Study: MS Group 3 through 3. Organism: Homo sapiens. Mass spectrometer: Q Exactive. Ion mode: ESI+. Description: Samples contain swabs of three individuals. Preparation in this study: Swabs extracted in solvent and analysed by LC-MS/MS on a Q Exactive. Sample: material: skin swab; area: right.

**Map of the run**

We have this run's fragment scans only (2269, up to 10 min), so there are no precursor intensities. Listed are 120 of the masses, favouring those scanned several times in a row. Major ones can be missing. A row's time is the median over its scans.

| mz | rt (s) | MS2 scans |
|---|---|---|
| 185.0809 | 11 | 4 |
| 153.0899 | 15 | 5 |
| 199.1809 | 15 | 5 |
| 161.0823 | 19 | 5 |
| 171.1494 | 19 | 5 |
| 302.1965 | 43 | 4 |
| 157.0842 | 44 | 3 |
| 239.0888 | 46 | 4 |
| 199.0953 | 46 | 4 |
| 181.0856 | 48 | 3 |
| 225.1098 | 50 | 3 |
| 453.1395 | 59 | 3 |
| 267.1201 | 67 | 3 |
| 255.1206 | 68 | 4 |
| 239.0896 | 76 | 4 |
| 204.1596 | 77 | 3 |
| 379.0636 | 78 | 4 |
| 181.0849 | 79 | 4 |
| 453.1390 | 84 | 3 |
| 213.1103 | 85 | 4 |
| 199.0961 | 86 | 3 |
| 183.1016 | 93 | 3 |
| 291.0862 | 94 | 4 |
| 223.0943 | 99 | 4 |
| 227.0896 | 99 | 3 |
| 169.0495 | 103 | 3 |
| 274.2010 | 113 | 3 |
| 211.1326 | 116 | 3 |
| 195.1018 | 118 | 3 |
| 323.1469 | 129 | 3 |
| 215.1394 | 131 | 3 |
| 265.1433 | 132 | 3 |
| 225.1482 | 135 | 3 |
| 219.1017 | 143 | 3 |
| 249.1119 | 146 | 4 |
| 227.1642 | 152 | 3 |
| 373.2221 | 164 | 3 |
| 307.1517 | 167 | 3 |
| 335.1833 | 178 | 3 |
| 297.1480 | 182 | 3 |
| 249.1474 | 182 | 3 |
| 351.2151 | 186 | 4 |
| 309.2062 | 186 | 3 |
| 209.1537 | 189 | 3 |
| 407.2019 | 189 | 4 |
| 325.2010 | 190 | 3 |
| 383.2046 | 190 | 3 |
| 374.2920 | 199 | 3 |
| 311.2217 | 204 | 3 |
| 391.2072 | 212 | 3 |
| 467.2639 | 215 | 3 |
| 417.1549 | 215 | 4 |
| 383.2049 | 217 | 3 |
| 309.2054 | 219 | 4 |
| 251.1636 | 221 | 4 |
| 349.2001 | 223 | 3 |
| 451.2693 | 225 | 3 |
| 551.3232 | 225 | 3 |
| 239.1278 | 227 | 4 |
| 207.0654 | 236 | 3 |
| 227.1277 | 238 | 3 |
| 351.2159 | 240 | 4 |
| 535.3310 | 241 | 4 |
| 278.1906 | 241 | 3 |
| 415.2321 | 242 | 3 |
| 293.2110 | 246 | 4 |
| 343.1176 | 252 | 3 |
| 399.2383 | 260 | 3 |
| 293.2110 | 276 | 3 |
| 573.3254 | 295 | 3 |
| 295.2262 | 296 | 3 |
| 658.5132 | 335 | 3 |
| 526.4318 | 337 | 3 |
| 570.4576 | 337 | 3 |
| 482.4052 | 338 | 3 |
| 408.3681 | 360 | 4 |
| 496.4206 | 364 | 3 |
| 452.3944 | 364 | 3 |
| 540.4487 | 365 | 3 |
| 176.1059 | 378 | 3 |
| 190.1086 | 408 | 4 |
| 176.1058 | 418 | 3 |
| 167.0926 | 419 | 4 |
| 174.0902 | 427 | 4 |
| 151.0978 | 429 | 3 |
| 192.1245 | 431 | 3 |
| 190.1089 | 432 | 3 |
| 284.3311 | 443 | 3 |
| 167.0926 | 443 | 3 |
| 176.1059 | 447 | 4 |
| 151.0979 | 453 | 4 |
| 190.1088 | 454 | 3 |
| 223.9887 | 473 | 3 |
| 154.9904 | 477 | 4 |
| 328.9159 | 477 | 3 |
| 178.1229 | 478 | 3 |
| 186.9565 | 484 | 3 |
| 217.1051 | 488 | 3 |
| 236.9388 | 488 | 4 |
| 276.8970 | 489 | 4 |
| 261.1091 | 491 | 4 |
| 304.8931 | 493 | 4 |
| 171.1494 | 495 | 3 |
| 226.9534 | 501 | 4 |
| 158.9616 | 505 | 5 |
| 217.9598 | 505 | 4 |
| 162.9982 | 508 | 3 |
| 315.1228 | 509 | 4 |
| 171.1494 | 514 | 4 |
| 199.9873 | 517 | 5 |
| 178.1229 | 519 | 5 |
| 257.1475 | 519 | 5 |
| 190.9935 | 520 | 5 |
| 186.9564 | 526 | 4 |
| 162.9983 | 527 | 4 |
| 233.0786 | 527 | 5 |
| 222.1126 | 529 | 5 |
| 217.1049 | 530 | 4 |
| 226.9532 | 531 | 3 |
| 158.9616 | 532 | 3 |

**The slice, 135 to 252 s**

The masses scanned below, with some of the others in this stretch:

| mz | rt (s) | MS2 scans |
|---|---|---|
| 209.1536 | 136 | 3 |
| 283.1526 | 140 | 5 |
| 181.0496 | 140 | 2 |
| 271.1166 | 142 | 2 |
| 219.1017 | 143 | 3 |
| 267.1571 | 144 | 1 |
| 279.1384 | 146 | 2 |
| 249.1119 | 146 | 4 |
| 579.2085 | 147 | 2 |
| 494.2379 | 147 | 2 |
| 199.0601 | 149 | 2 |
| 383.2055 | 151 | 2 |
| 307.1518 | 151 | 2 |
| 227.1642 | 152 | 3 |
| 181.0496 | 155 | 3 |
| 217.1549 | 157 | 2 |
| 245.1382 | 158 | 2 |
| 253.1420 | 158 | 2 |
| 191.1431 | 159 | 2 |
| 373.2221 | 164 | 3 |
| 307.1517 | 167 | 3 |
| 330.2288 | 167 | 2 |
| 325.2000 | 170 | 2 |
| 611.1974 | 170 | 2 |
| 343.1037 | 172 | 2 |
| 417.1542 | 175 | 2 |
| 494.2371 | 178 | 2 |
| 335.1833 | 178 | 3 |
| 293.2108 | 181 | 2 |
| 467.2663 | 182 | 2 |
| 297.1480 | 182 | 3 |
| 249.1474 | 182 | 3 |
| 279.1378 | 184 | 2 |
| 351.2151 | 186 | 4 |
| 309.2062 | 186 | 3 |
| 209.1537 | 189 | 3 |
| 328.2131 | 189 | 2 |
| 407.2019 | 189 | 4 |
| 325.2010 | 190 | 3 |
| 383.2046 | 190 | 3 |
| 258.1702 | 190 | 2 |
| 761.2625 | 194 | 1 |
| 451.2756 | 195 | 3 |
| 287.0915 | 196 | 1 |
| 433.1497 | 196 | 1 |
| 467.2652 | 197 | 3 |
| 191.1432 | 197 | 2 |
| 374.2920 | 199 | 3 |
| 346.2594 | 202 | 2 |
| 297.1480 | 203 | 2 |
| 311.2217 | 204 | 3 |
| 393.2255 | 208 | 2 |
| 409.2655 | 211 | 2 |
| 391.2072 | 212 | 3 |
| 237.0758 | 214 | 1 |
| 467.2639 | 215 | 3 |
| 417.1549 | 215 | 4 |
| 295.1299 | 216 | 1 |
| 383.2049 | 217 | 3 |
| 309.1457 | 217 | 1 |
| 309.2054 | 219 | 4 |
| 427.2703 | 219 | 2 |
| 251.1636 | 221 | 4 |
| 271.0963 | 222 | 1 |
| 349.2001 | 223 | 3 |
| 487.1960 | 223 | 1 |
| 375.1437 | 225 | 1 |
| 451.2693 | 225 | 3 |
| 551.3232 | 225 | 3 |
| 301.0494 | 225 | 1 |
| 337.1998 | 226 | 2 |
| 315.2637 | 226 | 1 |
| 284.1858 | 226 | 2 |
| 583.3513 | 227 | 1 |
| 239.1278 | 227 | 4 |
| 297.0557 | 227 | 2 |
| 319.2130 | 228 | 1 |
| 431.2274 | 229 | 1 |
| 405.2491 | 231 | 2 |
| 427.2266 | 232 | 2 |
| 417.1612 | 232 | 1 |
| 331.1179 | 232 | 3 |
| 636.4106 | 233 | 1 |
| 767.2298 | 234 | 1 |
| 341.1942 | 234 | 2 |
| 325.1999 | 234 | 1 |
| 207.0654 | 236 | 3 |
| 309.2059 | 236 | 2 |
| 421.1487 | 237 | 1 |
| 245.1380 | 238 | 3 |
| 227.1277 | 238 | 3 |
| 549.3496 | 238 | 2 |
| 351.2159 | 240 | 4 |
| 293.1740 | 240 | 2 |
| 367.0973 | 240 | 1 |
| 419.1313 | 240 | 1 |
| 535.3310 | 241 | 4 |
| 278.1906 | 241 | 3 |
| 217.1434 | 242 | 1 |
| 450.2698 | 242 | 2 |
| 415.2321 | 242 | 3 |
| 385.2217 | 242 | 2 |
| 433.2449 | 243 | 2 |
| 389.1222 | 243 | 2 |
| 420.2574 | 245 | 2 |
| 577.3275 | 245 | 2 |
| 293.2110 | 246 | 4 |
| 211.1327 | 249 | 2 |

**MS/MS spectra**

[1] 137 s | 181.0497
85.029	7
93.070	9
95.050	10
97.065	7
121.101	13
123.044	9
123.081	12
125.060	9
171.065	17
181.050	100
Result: Composition C9H9O4+; not identified further. Possibly formed in the source.

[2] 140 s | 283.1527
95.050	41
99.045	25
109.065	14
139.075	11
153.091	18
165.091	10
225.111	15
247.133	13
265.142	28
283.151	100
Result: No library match. No confident formula. Mass differences fit H2O to 265.142, 2 H2O to 247.133. Low-mass fragments fit 109.065 C7H9O+, 99.045 C5H7O2+, 95.050 C6H7O+.

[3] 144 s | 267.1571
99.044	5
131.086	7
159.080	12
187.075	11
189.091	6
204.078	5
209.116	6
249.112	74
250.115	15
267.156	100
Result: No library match. No confident formula. Low-mass fragments fit 99.044 C5H7O2+.

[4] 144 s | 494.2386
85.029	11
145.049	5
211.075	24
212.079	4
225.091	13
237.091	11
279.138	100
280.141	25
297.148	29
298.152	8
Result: Ion C25H36NO9+, likely [M+NH4]+ of C25H32O9; structure open.

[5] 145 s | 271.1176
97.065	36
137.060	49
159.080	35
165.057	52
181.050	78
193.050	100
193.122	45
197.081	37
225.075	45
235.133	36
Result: Ion formula probably C13H19O6+. Confidence 0.63.
Peaks:
  225.075 C11H13O5+ loss of C2H6O
  197.081 C10H13O4+ loss of C3H6O2
  193.122 C12H17O2+ loss of CH2O4
  193.050 C10H9O4+
  181.050 C9H9O4+ loss of C4H10O2
  159.080 C11H11O+
  137.060 C8H9O2+
  97.065 C6H9O+

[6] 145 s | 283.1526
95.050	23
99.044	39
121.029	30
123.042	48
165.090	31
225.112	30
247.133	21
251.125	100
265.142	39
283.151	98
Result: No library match. Candidate ion formulas, none certain: C13H24NaO5+ 0.16. Mass differences fit H2O to 265.142, 2 H2O to 247.133. Low-mass fragments fit 99.044 C5H7O2+, 95.050 C6H7O+.

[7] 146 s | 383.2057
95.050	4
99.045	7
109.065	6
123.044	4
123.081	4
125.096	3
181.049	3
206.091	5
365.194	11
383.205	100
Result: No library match. Candidate ion formulas, none certain: C14H32N4O6P+ 0.15. Low-mass fragments fit 125.096 C8H13O+, 123.044 C7H7O2+, 109.065 C7H9O+, 99.045 C5H7O2+, 95.050 C6H7O+.

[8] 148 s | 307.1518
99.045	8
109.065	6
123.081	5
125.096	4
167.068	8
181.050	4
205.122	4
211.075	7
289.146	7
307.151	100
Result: Ion C15H24NaO5+, likely [M+Na]+ of C15H24O5; structure open. Confidence 0.86.
Peaks:
  307.151 C15H24NaO5+ (precursor)
  205.122 C13H17O2+
  181.050 C9H9O4+
  167.068 C7H12NaO3+
  125.096 C8H13O+
  109.065 C7H9O+
  99.045 C5H7O2+

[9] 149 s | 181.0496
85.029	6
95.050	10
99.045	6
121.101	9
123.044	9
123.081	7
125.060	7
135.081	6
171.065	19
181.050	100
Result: Composition C9H9O4+; not identified further. Possibly formed in the source. Confidence 1.00.
Peaks:
  181.050 C9H9O4+ (precursor)
  125.060 C7H9O2+ loss of C2O2
  123.044 C7H7O2+ loss of C2H2O2
  99.045 C5H7O2+ loss of C4H2O2
  95.050 C6H7O+ loss of C3H2O3
  85.029 C4H5O2+ loss of C5H4O2

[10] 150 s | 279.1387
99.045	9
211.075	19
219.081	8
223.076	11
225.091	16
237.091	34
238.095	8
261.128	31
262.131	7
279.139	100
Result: Ion C19H19O2+, likely [M+H]+ of C19H18O2; structure open. Confidence 0.87.
Chance of each structure for C19H18O2 [M+H]+:
  Oc1ccc2cc1-c1cc(ccc1O)CCC=CC=CC2: 25%
  other: 75%
Peaks:
  279.139 C19H19O2+ (precursor)
  261.128 C19H17O+ loss of H2O
  237.091 C16H13O2+ loss of C3H6
  225.091 C15H13O2+ loss of C4H6
  223.076 C15H11O2+ loss of C4H8
  219.081 C16H11O+ loss of C3H8O
  211.075 C14H11O2+ loss of C5H8
  99.045 C5H7O2+

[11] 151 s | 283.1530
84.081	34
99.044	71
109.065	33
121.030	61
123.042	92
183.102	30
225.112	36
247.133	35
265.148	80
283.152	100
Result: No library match. No confident formula. Mass differences fit 2 H2O to 247.133. Low-mass fragments fit 109.065 C7H9O+, 99.044 C5H7O2+, 84.081 C5H10N+. Commonly read as 84.081 (lysine or pipecolate immonium), though other structures fit.

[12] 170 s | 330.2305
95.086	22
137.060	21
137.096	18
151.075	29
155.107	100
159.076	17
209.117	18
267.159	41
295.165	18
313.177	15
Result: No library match. No confident formula. Low-mass fragments fit 137.096 C9H13O+, 95.086 C7H11+.

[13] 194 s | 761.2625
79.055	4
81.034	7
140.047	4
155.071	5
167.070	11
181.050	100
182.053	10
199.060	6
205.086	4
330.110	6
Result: Composition C37H45O17+; not identified further. Confidence 0.99. Likely class: Lignan glycosides.
Peaks:
  205.086 C12H13O3+
  199.060 C9H11O5+
  181.050 C9H9O4+
  167.070 C9H11O3+
  155.071 C8H11O3+
  81.034 C5H5O+

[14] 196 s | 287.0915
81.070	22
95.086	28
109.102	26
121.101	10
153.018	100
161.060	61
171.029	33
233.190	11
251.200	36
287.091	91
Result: Likely isosakuranetin, COc1ccc(C2CC(=O)c3c(O)cc(O)cc3O2)cc1 (C16H14O5, [M+H]+). Confidence 0.78.
Chance of each structure for C16H14O5 [M+H]+:
  isosakuranetin, COc1ccc(C2CC(=O)c3c(O)cc(O)cc3O2)cc1: 78%
  2',4',6'-Trihydroxy-4-methoxychalcone, COc1ccc(C=CC(=O)c2c(O)cc(O)cc2O)cc1: 3%
  other: 19%
Peaks:
  287.091 C16H15O5+ (precursor)
  171.029 C7H7O5+
  161.060 C10H9O2+
  153.018 C7H5O4+
  81.070 C6H9+

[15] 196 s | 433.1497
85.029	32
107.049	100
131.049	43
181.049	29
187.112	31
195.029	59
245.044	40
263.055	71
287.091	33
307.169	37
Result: Ion C22H25O9+, likely [M+H]+ of C22H24O9; structure open. Confidence 0.90.
Peaks:
  287.091 C16H15O5+
  263.055 C13H11O6+
  245.044 C13H9O5+
  195.029 C9H7O5+
  187.112 C13H15O+
  181.049 C9H9O4+
  131.049 C9H7O+
  107.049 C7H7O+
  85.029 C4H5O2+

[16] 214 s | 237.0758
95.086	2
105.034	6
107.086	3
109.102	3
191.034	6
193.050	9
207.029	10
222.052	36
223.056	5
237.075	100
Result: Ion C12H13O5+, likely [M+H]+ of C12H12O5; structure open. Confidence 0.96. Likely class: Coumarins and derivatives.
Chance of each structure for C12H12O5 [M+H]+:
  5,6,7-Trimethoxycoumarin, COc1cc2oc(=O)ccc2c(OC)c1OC: 14%
  other: 86%
Peaks:
  237.075 C12H13O5+ (precursor)
  222.052 C11H10O5+•
  207.029 C10H7O5+ loss of C2H6
  193.050 C10H9O4+ loss of C2H4O
  191.034 C10H7O4+ loss of C2H6O
  107.086 C8H11+
  105.034 C7H5O+

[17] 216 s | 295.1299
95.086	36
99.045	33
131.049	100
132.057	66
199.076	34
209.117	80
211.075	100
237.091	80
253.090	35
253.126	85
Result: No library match. No confident formula. Low-mass fragments fit 99.045 C5H7O2+, 95.086 C7H11+.

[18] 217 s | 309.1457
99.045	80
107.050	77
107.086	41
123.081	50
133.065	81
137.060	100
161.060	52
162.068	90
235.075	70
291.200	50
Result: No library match. Candidate ion formulas, none certain: C13H26O6P+ 0.55. The first would be C13H25O6P as [M+H]+. Assuming C13H26O6P+: fragments: 161.060 C10H9O2+, 137.060 C8H9O2+, 133.065 C9H9O+, 107.086 C8H11+, 107.050 C7H7O+, 99.045 C5H7O2+.

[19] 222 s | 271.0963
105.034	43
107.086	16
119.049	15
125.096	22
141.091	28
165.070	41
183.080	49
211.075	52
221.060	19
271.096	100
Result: Level 4: C16H15O4+.
Peaks:
  271.096 C16H15O4+ (precursor)
  221.060 C15H9O2+
  211.075 C14H11O2+ loss of C2H4O2
  183.080 C13H11O+ loss of C3H4O3
  165.070 C13H9+
  119.049 C8H7O+
  107.086 C8H11+
  105.034 C7H5O+

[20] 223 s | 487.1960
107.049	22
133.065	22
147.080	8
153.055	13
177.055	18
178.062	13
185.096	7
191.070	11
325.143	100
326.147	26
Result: The ion is best explained as C26H31O9+.
Peaks:
  325.143 C20H21O4+
  191.070 C11H11O3+
  185.096 C13H13O+
  178.062 C10H10O3+•
  177.055 C10H9O3+
  153.055 C8H9O3+
  147.080 C10H11O+
  133.065 C9H9O+
  107.049 C7H7O+

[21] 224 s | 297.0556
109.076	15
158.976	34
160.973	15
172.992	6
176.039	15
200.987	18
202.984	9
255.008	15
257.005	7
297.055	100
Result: C14H14Cl2N2O, seen as [M+H]+; assigned to imazalil, C=CCOC(Cn1ccnc1)c1ccc(Cl)cc1Cl. Confidence 1.00. Likely class: Benzene and substituted derivatives.
Chance of each structure for C14H14Cl2N2O [M+H]+:
  imazalil, C=CCOC(Cn1ccnc1)c1ccc(Cl)cc1Cl: 100%
  other: 0%
Peaks:
  297.055 C14H15Cl2N2O+ (precursor)
  255.008 C11H9Cl2N2O+ loss of C3H6
  200.987 C9H7Cl2O+ loss of C5H8N2
  176.039 C11H9Cl+•
  172.992 C8H7Cl2+
  158.976 C7H5Cl2+
  109.076 C6H9N2+

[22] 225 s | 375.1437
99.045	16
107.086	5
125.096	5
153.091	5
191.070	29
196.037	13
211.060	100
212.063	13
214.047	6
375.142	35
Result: Ion C20H23O7+, likely [M+H]+ of C20H22O7; structure open. Confidence 0.95.
Peaks:
  375.142 C20H23O7+ (precursor)
  211.060 C10H11O5+
  196.037 C9H8O5+•
  191.070 C11H11O3+
  153.091 C9H13O2+
  125.096 C8H13O+
  107.086 C8H11+
  99.045 C5H7O2+

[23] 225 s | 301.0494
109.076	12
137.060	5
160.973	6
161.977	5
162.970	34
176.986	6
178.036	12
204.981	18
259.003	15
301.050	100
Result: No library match. Candidate ion formulas, none certain: C11H13N2O6S+ 0.16. Mass differences fit C3H6 to 259.003. Low-mass fragments fit 109.076 C6H9N2+.

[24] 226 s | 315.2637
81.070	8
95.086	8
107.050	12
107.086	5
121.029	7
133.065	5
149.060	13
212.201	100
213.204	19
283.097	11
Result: [M+H]+ of C17H34N2O3; best candidate, uncertain: 2-[3-(decanoylamino)propyl-dimethylazaniumyl]acetate, CCCCCCCCCC(=O)NCCC[N+](C)(C)CC(=O)[O-]. Confidence 0.64.
Chance of each structure for C17H34N2O3 [M+H]+:
  2-[3-(decanoylamino)propyl-dimethylazaniumyl]acetate, CCCCCCCCCC(=O)NCCC[N+](C)(C)CC(=O)[O-]: 64%
  other: 36%
Peaks:
  212.201 C13H26NO+
  149.060 C9H9O2+
  133.065 C9H9O+
  121.029 C7H5O2+
  107.086 C8H11+
  107.050 C7H7O+
  95.086 C7H11+
  81.070 C6H9+

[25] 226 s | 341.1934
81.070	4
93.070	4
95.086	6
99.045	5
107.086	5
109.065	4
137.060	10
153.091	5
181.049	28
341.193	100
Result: Ion C16H30NaO6+, likely [M+Na]+ of C16H30O6; structure open. Confidence 0.93. Likely class: Fatty Acyls. Another ion of the same compound would help confirm this.
Peaks:
  341.193 C16H30NaO6+ (precursor)
  153.091 C9H13O2+
  137.060 C8H9O2+
  109.065 C7H9O+
  107.086 C8H11+
  99.045 C5H7O2+
  95.086 C7H11+
  93.070 C7H9+
  81.070 C6H9+

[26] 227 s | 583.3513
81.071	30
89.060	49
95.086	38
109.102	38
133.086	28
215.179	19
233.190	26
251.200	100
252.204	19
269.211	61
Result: Ion C31H51O10+, likely [M+H]+ of C31H50O10; structure open. Confidence 0.71.
Peaks:
  269.211 C16H29O3+
  251.200 C16H27O2+
  233.190 C16H25O+
  215.179 C16H23+
  133.086 C6H13O3+
  109.102 C8H13+
  95.086 C7H11+
  89.060 C4H9O2+
  81.071 C6H9+

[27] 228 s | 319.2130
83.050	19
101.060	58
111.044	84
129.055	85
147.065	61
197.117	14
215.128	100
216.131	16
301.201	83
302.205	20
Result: Ion C16H31O6+, likely [M+H]+ of C16H30O6; structure open. Confidence 0.96. Likely class: Fatty Acyls.
Chance of each structure for C16H30O6 [M+H]+:
  bis(3-hydroxy-2,2-dimethylpropyl) hexanedioate, CC(C)(CO)COC(=O)CCCCC(=O)OCC(C)(C)CO: 21%
  bis(5-hydroxypentyl) hexanedioate, O=C(CCCCC(=O)OCCCCCO)OCCCCCO: 5%
  other: 74%
Peaks:
  301.201 C16H29O5+ loss of H2O
  215.128 C11H19O4+
  147.065 C6H11O4+
  129.055 C6H9O3+
  111.044 C6H7O2+
  101.060 C5H9O2+
  83.050 C5H7O+

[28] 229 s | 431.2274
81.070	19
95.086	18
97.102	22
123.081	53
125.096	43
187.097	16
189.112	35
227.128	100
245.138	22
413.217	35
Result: Composition C21H35O9+; not identified further. Confidence 0.96.
Peaks:
  413.217 C21H33O8+ loss of H2O
  245.138 C12H21O5+
  227.128 C12H19O4+
  189.112 C9H17O4+
  187.097 C9H15O4+
  125.096 C8H13O+
  97.102 C7H13+
  95.086 C7H11+
  81.070 C6H9+

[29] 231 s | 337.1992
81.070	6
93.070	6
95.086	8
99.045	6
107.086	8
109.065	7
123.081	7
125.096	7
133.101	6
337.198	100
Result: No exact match. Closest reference: FA 18:3;O2 ([M+H-H2O]+ 293.2111), shifted by +43.9898 (+CO2). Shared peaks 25, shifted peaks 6. Ion formula C19H29O5+. Treat the relationship as a lead only.
Peaks:
  337.198 C19H29O5+ (precursor)
  133.101 C10H13+
  125.096 C8H13O+
  109.065 C7H9O+
  107.086 C8H11+
  99.045 C5H7O2+
  95.086 C7H11+
  93.070 C7H9+
  81.070 C6H9+

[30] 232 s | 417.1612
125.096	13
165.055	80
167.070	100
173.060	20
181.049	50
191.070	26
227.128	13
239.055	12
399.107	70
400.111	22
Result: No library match. No confident formula. Low-mass fragments fit 125.096 C8H13O+.

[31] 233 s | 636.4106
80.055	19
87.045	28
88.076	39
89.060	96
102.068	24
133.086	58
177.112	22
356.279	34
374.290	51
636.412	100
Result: C35H58NO9+ fits the precursor's mass; [M+H]+ of C35H57NO9. Structure not assigned.
Peaks:
  636.412 C35H58NO9+ (precursor)
  374.290 C20H40NO5+
  356.279 C20H38NO4+
  88.076 C4H10NO+
  87.045 C4H7O2+

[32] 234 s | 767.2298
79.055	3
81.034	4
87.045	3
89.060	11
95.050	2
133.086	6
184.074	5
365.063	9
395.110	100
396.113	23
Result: Composition C40H40NaO14+; not identified further. Confidence 1.00. Likely class: Flavonoids.
Peaks:
  395.110 C20H20NaO7+
  365.063 C18H14NaO7+
  133.086 C6H13O3+
  89.060 C4H9O2+

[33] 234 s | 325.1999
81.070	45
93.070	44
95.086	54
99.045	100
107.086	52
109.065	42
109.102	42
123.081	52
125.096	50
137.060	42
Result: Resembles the [M+H-H2O]+ spectrum of FA 18:3;O2 (m/z 293.2111); the precursor differs by +O2. 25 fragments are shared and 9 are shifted. Ion formula C18H29O5+. Treat the relationship as a lead only.
Peaks:
  137.060 C8H9O2+
  125.096 C8H13O+
  109.102 C8H13+
  109.065 C7H9O+
  107.086 C8H11+
  99.045 C5H7O2+
  95.086 C7H11+
  93.070 C7H9+
  81.070 C6H9+

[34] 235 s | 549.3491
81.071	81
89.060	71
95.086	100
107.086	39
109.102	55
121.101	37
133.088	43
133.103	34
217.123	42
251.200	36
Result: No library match. No confident formula. Low-mass fragments fit 121.101 C9H13+, 109.102 C8H13+, 107.086 C8H11+, 95.086 C7H11+, 89.060 C4H9O2+, 81.071 C6H9+. Commonly read as 89.060 (polyethylene glycol unit), though other structures fit.

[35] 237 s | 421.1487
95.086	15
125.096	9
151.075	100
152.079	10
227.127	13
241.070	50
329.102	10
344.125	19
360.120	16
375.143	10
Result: Ion C21H25O9+, likely [M+H]+ of C21H24O9; structure open. Confidence 0.96.
Chance of each structure for C21H24O9 [M+H]+:
  COc1ccc(C2Oc3c(OC)c(OC)c(OC)c(OC)c3C(=O)C2O)cc1OC (in silico): 13%
  COc1ccc(C2Oc3cc(OC)c(OC)c(O)c3C(=O)C2(OC)OC)cc1OC: 4%
  COc1ccc(C2Oc3c(OC)c(OC)c(OC)c(OC)c3C(=O)C2(O)OC)cc1: 4%
  other: 79%
Peaks:
  375.143 C20H23O7+ loss of CH2O2
  360.120 C19H20O7+•
  344.125 C19H20O6+•
  329.102 C18H17O6+ loss of C3H8O3
  241.070 C11H13O6+
  227.127 C12H19O4+
  151.075 C9H11O2+
  125.096 C8H13O+
  95.086 C7H11+

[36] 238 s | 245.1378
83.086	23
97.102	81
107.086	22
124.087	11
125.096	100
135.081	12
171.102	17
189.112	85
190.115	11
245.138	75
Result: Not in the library, but it fragments like Diethyl 2-methyl-3-oxosuccinate (CCOC(=O)C(=O)C(C)C(=O)OCC) offset by +42.0470 = +C3H6. (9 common, 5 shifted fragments) Likely C12H20O5, observed as [M+H]+. The formula is firmer than the structure.
Peaks:
  245.138 C12H21O5+ (precursor)
  189.112 C9H17O4+ loss of C3H4O
  171.102 C9H15O3+ loss of C3H6O2
  135.081 C9H11O+
  125.096 C8H13O+
  107.086 C8H11+
  97.102 C7H13+
  83.086 C6H11+

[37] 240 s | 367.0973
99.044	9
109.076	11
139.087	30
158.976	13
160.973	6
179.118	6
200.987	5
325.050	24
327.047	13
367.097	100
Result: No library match. No confident formula. Mass differences fit C3H6 to 325.050. Low-mass fragments fit 139.087 C7H11N2O+, 109.076 C6H9N2+, 99.044 C5H7O2+.

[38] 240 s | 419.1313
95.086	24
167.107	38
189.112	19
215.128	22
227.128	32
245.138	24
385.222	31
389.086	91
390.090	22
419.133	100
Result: Ion formula probably C19H24NaO9+. Confidence 0.59.
Peaks:
  419.133 C19H24NaO9+ (precursor)
  389.086 C17H18NaO9+ loss of C2H6
  245.138 C12H21O5+
  227.128 C12H19O4+
  215.128 C11H19O4+
  189.112 C9H17O4+
  167.107 C10H15O2+
  95.086 C7H11+

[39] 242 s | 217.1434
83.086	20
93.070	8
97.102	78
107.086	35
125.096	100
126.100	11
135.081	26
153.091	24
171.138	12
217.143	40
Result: Composition C11H21O4+; not identified further. Confidence 1.00.
Peaks:
  217.143 C11H21O4+ (precursor)
  171.138 C10H19O2+ loss of CH2O2
  153.091 C9H13O2+
  135.081 C9H11O+
  125.096 C8H13O+ loss of C3H8O3
  107.086 C8H11+
  97.102 C7H13+
  93.070 C7H9+
  83.086 C6H11+

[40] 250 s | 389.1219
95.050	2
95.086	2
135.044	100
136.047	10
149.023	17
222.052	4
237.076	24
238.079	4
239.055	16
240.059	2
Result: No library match. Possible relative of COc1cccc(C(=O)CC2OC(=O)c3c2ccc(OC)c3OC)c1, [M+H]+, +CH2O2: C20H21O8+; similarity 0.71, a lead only. Candidate ion formulas, none certain: C20H21O8+ 0.44.

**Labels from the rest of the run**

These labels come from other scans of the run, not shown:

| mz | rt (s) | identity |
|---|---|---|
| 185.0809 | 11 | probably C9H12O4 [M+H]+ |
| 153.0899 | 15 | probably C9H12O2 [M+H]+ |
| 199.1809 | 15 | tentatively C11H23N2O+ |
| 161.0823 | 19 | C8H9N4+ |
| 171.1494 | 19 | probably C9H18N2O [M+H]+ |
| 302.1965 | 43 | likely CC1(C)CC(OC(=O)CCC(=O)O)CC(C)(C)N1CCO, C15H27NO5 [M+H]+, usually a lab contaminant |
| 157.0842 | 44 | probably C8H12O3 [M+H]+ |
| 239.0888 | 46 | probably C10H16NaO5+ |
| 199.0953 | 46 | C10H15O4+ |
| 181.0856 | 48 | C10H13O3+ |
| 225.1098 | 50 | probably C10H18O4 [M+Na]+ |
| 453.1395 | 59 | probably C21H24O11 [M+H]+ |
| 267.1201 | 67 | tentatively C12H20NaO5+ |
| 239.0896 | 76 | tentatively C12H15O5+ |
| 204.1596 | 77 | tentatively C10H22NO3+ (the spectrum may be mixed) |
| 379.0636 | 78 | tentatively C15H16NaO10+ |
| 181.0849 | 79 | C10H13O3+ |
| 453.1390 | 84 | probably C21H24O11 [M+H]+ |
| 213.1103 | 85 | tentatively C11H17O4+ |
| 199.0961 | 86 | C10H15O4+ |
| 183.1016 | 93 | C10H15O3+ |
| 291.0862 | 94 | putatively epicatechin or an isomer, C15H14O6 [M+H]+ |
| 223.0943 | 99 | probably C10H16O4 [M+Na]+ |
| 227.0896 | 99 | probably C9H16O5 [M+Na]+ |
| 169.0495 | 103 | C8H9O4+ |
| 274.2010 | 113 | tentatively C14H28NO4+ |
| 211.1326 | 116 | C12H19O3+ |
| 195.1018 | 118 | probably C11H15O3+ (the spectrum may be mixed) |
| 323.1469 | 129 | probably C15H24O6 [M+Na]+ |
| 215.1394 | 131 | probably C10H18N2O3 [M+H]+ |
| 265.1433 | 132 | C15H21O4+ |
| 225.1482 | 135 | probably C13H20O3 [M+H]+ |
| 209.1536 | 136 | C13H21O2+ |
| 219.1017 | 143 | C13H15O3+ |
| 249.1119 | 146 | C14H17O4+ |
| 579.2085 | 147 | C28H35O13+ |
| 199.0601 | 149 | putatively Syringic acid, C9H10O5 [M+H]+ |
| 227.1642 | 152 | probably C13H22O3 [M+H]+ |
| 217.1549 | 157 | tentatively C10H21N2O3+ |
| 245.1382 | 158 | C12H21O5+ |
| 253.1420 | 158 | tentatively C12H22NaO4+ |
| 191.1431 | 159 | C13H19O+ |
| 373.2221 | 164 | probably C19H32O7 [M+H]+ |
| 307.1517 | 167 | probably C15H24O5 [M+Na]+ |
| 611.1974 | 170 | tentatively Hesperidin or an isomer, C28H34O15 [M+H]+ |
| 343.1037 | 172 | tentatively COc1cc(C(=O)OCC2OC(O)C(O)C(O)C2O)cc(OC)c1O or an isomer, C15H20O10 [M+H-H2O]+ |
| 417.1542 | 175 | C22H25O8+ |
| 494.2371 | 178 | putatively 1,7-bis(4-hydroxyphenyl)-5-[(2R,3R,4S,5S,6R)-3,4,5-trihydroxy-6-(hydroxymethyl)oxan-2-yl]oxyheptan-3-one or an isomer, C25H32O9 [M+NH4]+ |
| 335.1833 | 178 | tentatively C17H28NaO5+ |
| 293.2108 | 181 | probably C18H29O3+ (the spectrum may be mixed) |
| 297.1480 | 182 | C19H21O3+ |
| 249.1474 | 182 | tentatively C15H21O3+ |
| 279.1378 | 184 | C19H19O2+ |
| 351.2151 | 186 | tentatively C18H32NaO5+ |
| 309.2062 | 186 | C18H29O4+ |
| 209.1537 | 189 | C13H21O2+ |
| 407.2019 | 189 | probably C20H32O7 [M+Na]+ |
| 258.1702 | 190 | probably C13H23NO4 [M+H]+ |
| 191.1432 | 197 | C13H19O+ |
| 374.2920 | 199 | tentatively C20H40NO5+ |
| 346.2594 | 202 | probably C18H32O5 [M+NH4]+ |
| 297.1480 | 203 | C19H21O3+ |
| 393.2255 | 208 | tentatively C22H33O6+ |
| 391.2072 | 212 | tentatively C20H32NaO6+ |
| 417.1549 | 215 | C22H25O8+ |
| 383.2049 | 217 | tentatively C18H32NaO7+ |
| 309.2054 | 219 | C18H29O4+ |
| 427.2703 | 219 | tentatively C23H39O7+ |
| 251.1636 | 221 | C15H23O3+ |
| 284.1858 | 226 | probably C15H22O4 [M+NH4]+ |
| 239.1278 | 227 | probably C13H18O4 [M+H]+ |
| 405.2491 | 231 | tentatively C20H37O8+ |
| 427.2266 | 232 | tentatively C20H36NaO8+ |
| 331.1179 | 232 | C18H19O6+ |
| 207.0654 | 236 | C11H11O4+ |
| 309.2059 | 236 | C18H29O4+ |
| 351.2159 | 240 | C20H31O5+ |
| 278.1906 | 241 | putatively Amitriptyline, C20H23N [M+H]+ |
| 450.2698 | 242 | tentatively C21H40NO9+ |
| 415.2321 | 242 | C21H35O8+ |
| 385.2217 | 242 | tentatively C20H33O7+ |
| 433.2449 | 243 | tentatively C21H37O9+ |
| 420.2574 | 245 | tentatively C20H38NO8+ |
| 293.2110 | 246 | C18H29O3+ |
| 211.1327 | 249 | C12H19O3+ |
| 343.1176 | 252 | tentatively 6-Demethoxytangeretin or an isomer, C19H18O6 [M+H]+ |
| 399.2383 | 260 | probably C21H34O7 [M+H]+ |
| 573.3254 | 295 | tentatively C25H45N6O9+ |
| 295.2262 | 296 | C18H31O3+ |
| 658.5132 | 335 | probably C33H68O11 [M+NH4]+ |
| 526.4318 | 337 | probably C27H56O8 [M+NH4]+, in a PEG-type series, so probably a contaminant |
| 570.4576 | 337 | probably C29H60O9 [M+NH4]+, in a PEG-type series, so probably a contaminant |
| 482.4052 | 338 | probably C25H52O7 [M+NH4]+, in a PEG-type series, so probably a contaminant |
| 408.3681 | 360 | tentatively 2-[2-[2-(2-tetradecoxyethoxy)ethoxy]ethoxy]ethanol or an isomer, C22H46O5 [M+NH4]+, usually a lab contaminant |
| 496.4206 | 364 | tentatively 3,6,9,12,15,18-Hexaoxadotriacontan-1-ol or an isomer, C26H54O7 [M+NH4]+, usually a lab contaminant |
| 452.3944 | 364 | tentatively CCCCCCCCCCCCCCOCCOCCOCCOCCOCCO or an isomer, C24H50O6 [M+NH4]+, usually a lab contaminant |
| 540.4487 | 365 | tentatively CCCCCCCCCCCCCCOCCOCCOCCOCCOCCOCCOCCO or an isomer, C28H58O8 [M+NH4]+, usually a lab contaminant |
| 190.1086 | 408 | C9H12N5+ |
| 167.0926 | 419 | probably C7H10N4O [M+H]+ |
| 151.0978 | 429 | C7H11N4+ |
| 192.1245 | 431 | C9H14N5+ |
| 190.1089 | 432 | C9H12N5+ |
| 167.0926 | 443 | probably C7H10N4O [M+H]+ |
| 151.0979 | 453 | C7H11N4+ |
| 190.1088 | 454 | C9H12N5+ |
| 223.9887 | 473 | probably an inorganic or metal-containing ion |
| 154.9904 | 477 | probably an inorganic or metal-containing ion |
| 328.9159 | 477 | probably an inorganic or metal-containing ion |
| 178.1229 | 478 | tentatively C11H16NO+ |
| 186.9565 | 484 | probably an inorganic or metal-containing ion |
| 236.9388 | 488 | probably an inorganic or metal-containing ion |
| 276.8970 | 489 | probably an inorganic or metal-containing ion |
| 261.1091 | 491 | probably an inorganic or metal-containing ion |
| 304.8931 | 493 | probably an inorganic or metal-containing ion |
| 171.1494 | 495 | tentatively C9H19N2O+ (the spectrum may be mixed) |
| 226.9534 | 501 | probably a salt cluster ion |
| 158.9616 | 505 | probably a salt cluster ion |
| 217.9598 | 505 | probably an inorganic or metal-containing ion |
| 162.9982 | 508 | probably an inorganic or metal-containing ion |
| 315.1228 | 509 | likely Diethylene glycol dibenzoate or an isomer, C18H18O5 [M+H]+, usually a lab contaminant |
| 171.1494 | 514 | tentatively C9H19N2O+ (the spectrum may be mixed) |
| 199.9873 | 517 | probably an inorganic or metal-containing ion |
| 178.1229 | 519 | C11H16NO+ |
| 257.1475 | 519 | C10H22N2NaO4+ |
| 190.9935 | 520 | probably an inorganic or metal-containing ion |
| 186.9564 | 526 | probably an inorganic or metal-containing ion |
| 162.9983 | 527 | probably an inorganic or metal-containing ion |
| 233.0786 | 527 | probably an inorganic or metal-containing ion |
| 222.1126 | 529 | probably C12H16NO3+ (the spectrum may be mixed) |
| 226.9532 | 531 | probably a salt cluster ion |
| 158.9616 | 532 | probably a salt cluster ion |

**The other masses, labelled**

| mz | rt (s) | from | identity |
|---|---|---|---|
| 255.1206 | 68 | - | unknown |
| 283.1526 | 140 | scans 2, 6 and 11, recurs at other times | unknown (perhaps background, or a peak's tail) |
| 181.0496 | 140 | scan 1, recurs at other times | probably C9H9O4+ (perhaps background, or a peak's tail) |
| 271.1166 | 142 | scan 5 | tentatively C13H19O6+ |
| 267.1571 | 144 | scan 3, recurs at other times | unknown (perhaps background, or a peak's tail) |
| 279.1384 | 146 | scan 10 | probably C19H18O2 [M+H]+ |
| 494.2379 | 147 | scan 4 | probably C25H32O9 [M+NH4]+ |
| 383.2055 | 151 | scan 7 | unknown |
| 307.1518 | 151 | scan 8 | probably C15H24O5 [M+Na]+ |
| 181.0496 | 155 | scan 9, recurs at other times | C9H9O4+ (perhaps background, or a peak's tail) |
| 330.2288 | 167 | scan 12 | unknown |
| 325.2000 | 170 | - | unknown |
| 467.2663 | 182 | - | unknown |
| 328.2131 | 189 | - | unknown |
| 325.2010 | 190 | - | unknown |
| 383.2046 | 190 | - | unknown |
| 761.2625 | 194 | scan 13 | C37H45O17+ |
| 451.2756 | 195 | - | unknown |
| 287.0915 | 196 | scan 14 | likely isosakuranetin, C16H14O5 [M+H]+ |
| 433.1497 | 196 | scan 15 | probably C22H24O9 [M+H]+ |
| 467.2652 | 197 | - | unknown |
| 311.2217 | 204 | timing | probably [M+H-H2O]+ of the molecule that gives 346.2594 (C18H32O5) |
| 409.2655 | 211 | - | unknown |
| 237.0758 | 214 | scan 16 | probably C12H12O5 [M+H]+ |
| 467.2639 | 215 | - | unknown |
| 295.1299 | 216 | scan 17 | unknown |
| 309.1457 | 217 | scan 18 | unknown |
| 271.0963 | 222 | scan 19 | C16H15O4+ |
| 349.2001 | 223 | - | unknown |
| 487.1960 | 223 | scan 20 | C26H31O9+ |
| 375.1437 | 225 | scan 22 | probably C20H22O7 [M+H]+ |
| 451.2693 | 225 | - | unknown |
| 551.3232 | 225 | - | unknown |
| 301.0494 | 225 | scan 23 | unknown |
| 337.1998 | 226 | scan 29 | C19H29O5+ |
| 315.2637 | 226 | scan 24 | tentatively 2-[3-(decanoylamino)propyl-dimethylazaniumyl]acetate, C17H34N2O3 [M+H]+, usually a lab contaminant |
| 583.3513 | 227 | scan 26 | probably C31H50O10 [M+H]+ |
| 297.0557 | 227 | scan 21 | imazalil, C14H14Cl2N2O [M+H]+ |
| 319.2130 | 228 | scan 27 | probably C16H30O6 [M+H]+ |
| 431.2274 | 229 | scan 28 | C21H35O9+ |
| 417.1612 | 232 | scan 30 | unknown |
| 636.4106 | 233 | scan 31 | probably C35H57NO9 [M+H]+ |
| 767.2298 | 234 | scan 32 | C40H40NaO14+ |
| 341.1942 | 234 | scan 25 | probably C16H30O6 [M+Na]+ |
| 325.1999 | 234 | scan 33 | C18H29O5+ |
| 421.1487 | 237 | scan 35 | probably C21H24O9 [M+H]+ |
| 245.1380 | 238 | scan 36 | probably C12H20O5 [M+H]+ |
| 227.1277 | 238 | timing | probably [M+H-H2O]+ of the molecule that gives 245.1380 (C12H20O5) |
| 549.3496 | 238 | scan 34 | unknown |
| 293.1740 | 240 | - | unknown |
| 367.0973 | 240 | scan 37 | unknown |
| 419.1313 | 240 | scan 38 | tentatively C19H24NaO9+ |
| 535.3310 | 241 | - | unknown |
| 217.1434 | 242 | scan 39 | C11H21O4+ |
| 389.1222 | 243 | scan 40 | unknown |
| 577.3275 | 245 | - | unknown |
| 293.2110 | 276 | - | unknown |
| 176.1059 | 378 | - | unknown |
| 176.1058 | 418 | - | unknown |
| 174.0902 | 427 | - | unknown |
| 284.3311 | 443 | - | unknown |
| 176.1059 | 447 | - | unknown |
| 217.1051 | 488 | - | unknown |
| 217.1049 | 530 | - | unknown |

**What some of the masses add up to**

- At 202 s, 2 masses probably come from one molecule, C18H32O5: 346.2594 [M+NH4]+ and 311.2217 [M+H-H2O]+.
- At 238 s, 2 masses probably come from one molecule, C12H20O5: 245.1380 [M+H]+ and 227.1277 [M+H-H2O]+.